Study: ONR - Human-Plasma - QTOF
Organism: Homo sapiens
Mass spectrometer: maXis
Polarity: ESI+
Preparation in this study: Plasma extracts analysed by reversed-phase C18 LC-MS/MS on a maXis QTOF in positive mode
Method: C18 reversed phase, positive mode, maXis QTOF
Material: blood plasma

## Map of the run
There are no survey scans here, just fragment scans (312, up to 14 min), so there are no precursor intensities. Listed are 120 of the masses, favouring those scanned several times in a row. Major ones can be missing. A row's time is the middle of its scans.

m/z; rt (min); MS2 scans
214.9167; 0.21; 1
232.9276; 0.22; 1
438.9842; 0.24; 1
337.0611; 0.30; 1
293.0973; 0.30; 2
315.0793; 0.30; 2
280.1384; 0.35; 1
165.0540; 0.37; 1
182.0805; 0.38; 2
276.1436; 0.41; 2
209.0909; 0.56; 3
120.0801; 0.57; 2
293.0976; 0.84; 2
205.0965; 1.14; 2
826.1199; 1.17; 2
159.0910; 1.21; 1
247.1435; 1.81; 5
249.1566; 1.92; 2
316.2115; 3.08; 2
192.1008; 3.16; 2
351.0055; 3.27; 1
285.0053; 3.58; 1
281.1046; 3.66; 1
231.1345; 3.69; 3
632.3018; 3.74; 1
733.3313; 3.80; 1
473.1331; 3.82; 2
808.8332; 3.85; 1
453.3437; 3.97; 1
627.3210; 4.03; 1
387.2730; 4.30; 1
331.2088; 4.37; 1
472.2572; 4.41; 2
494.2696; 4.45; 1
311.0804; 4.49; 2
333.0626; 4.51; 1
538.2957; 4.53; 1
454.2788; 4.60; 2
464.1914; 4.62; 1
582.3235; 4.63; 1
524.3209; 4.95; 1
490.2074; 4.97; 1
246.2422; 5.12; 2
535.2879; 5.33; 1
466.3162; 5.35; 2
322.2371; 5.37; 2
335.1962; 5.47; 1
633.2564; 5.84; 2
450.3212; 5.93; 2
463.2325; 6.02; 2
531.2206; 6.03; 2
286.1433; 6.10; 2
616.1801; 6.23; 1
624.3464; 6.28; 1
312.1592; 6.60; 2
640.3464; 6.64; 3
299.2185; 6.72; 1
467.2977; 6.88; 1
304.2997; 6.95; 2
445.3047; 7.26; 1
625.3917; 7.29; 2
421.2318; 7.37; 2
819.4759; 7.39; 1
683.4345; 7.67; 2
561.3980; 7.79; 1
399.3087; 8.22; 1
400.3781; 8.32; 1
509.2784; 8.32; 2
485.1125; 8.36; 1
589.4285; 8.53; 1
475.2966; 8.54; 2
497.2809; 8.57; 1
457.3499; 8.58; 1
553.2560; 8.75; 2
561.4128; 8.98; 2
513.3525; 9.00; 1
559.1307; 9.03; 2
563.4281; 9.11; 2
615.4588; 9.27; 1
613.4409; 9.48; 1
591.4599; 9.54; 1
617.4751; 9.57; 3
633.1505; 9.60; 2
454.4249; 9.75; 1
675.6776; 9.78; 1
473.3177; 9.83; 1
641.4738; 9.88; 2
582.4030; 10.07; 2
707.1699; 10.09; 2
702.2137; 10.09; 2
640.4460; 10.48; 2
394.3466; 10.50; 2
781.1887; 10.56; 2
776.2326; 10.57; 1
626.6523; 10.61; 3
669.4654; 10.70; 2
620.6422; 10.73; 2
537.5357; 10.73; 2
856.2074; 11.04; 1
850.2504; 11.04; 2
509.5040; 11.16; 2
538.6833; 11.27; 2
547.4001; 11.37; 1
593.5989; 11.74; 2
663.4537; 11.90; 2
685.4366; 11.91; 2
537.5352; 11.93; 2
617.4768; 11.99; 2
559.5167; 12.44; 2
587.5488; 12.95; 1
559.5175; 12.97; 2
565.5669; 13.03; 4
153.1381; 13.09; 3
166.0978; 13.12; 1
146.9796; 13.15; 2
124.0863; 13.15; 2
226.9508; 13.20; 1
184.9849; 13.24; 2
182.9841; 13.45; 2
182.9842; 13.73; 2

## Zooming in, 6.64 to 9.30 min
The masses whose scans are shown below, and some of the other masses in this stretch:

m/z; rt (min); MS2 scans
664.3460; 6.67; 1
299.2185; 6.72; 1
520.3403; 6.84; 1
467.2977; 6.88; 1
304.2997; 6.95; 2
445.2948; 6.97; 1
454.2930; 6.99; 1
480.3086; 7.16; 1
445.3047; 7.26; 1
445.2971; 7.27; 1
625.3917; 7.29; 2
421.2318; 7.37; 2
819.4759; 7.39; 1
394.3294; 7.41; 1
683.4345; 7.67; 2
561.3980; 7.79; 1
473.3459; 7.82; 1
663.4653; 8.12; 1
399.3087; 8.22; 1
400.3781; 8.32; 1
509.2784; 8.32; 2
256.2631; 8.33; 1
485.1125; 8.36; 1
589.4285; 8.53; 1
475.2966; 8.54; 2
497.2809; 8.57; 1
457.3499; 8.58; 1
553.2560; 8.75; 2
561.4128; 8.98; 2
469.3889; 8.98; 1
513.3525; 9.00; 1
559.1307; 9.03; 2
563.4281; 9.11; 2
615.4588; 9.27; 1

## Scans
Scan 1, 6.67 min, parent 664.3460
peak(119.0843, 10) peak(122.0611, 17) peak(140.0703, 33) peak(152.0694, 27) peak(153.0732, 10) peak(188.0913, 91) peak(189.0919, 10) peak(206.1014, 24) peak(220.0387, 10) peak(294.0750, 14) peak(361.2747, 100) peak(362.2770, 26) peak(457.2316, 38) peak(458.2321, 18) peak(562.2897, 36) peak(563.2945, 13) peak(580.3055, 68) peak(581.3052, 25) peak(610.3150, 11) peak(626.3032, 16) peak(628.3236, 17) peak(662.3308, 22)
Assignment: Tentative composition C31H55NO12P+.
Ranked candidates for C31H54NO12P [M+H]+:
CCCCCC=CCC=CCC=CCC=CCCCC(=O)OC(CO)COP(=O)(O)OCCNCC1(O)OCC(O)C(O)C1O (in silico) (11%)
CCCCCC=CCC=CCC=CCC=CCCCC(=O)OCC(O)COP(=O)(O)OCCNCC1(O)OCC(O)C(O)C1O (in silico) (3%)
something else (86%)
Annotated peaks:
119.0843 C9H11+
140.0703 C7H10NO2+
152.0694 C8H10NO2+
188.0913 C8H14NO4+
206.1014 C8H16NO5+
294.0750 C17H12NO4+
361.2747 C26H35N+•
457.2316 C23H38O7P+
562.2897 C30H45NO7P+
581.3052 C27H50O11P+ (loss of C4H5NO)
628.3236 C31H51NO10P+ (loss of 2 H2O)

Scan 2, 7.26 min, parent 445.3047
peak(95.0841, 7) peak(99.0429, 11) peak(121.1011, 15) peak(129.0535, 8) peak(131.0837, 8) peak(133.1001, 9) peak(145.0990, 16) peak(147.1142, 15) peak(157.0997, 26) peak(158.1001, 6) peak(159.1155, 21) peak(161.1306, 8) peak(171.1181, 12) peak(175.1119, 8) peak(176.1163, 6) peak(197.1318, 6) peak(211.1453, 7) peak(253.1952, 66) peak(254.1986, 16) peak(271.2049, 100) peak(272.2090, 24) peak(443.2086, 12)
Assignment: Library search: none. Candidate ion formulas, none certain: C26H41N2O4+, score 0.36. Fragments with one fitting formula: 159.1155 C12H15+, 157.0997 C12H13+, 133.1001 C10H13+, 121.1011 C9H13+, 95.0841 C7H11+.

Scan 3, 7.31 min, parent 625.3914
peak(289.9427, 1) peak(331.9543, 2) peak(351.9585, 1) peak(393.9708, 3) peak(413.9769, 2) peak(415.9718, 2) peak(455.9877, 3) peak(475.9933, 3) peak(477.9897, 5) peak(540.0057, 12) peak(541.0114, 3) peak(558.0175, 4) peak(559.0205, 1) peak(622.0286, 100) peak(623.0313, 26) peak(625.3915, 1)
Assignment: Tentative composition C34H57O10+. This spectrum alone may not be enough to confirm it. Some main peaks are unassigned, so the spectrum may be mixed.

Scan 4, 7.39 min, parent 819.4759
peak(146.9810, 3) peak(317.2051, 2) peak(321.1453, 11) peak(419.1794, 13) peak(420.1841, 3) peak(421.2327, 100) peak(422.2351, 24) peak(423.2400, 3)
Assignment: Tentative composition C36H78NaO14P2+.

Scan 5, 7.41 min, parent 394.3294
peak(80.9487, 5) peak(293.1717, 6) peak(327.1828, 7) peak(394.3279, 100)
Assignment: Tentative composition C22H45NNaO3+. This ion alone may not settle the call.

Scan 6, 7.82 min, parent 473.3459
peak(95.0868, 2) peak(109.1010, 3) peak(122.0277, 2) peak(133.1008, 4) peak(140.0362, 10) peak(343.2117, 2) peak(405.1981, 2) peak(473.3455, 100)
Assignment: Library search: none. No formula scored well. Fragments with one fitting formula: 133.1008 C10H13+, 109.1010 C8H13+.

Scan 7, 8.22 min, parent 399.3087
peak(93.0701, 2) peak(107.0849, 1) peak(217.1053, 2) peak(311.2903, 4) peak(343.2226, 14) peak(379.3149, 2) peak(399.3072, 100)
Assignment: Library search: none. No formula scored well. Fragments with one fitting formula: 107.0849 C8H11+, 93.0701 C7H9+.

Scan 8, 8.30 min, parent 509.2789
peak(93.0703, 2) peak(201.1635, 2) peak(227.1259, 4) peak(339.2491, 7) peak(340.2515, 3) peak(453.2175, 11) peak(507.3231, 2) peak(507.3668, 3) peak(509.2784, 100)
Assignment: Tentative composition C29H43NaO4P+. This ion alone may not settle the call.

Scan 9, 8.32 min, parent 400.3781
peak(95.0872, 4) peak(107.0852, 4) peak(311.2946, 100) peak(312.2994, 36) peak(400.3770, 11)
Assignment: Tentative composition C24H50NO3+.
Ranked candidates for C24H50NO3 [M]+:
2-hydroxyethyl-dimethyl-(2-octadecanoyloxyethyl)azanium, CCCCCCCCCCCCCCCCCC(=O)OCC[N+](C)(C)CCO (45%)
something else (55%)
Annotated peaks:
311.2946 C20H39O2+ (loss of C4H11NO)
400.3770 precursor

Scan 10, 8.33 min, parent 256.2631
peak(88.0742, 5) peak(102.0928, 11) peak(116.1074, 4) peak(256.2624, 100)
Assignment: The ion is C16H34NO+. A better scan would help confirm this.

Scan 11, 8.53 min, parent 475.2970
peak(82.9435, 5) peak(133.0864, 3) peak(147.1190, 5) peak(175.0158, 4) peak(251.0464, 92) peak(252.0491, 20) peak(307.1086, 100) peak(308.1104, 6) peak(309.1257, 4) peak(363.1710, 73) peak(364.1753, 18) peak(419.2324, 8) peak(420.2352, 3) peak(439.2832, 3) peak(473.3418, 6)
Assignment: Likely formula C28H43O4P ([M+H]+, ion C28H44O4P+). Class: Organic phosphoric acids and derivatives.
Annotated peaks:
251.0464 C12H12O4P+
307.1086 C16H20O4P+
363.1710 C20H28O4P+
419.2324 C24H36O4P+ (loss of C4H8)

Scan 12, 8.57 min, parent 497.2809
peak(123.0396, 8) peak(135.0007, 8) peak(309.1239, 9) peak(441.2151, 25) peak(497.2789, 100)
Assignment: Likely formula C24H40N4O5S ([M+H]+, ion C24H41N4O5S+). A better scan would help confirm this.
Ranked candidates for C24H40N4O5S [M+H]+:
Cc1c(C)c(S(=O)(=O)NC(N)=NCCCC(N)C(=O)OC(C)(C)C)c(C)c2c1OC(C)(C)CC2 (37%)
Cc1c(C)c(S(=O)(=O)NC(N)=NCCCCNC(=O)OC(C)(C)C)c(C)c2c1OC(C)(C)CC2 (4%)
something else (59%)
Annotated peaks:
123.0396 C2H7N2O4+
309.1239 C15H21N2O3S+
441.2151 C20H33N4O5S+ (loss of C4H8)
497.2789 precursor

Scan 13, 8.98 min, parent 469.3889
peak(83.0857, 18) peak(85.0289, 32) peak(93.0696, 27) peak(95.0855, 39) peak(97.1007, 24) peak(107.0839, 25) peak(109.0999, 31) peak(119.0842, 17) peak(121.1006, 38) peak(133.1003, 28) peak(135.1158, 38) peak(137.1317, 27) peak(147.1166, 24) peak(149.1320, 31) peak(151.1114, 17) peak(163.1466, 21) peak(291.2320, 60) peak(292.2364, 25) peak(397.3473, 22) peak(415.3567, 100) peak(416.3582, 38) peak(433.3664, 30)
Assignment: Tentative composition C28H53O5+. A better scan would help confirm this.
Annotated peaks:
83.0857 C6H11+
85.0289 C4H5O2+
93.0696 C7H9+
95.0855 C7H11+
97.1007 C7H13+
109.0999 C8H13+
119.0842 C9H11+
121.1006 C9H13+
133.1003 C10H13+
135.1158 C10H15+
137.1317 C10H17+
147.1166 C11H15+
149.1320 C11H17+
151.1114 C10H15O+
163.1466 C12H19+
415.3567 C28H47O2+ (loss of 3 H2O)
433.3664 C28H49O3+ (loss of 2 H2O)

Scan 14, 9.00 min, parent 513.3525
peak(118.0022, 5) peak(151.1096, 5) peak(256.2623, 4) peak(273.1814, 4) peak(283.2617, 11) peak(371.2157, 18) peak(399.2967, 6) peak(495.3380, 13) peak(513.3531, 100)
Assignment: Tentative composition C30H50NaO5+. A better scan would help confirm this.
Ranked candidates for C30H50O5 [M+Na]+:
Cycloastragenol, CC(C)(O)C1CCC(C)(C2C(O)CC3(C)C4CC(O)C5C(C)(C)C(O)CCC56CC46CCC23C)O1 (28%)
something else (72%)
Annotated peaks:
118.0022 C5H3NaO2+•
273.1814 C16H26NaO2+
283.2617 C18H35O2+
371.2157 C21H32NaO4+
513.3531 precursor

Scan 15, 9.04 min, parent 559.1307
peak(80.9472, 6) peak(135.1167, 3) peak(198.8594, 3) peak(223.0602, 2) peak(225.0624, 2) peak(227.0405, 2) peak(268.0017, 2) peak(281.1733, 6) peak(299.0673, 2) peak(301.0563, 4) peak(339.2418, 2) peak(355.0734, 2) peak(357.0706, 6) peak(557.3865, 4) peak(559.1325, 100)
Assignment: Reads as siloxane background ion. A better scan would help confirm this.

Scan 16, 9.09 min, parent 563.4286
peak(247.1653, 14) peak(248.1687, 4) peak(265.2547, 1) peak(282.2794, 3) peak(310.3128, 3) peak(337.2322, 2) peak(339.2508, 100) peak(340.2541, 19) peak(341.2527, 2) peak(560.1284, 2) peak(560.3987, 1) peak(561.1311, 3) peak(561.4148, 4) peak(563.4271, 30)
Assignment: Tentative composition C32H60NaO6+. A better scan would help confirm this.
Annotated peaks:
247.1653 C14H24NaO2+
563.4271 precursor

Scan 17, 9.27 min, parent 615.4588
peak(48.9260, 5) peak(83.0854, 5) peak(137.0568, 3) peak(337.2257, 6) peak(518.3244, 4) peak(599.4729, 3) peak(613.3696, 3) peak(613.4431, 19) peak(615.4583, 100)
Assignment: Tentative composition C36H64NaO6+.

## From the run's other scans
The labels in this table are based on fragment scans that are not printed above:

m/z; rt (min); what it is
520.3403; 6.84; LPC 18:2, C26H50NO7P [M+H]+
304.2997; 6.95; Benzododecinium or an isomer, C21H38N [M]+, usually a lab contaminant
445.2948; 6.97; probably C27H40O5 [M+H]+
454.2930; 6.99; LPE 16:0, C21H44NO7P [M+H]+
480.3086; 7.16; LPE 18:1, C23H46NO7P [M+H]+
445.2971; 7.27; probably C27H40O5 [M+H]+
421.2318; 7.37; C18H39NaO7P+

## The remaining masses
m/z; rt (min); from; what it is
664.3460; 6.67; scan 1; tentatively C31H55NO12P+
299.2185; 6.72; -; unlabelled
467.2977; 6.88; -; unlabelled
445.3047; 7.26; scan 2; unlabelled
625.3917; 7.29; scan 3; tentatively C34H57O10+ (the spectrum may be mixed)
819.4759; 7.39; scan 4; tentatively C36H78NaO14P2+
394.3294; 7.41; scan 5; tentatively C22H45NNaO3+
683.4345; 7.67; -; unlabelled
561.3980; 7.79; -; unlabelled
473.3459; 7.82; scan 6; unlabelled
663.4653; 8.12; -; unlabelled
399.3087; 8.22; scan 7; unlabelled
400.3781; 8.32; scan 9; tentatively C24H50NO3+
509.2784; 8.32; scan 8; tentatively C29H43NaO4P+
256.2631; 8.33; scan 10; probably C16H34NO+
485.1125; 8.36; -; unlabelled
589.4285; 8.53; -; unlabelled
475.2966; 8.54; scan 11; probably C28H43O4P [M+H]+
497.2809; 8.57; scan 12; probably C24H40N4O5S [M+H]+
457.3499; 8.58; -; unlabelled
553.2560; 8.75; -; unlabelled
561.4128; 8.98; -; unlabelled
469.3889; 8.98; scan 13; tentatively C28H53O5+
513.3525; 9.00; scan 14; tentatively C30H50NaO5+
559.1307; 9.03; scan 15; probably a siloxane background ion
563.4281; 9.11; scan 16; tentatively C32H60NaO6+
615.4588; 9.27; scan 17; tentatively C36H64NaO6+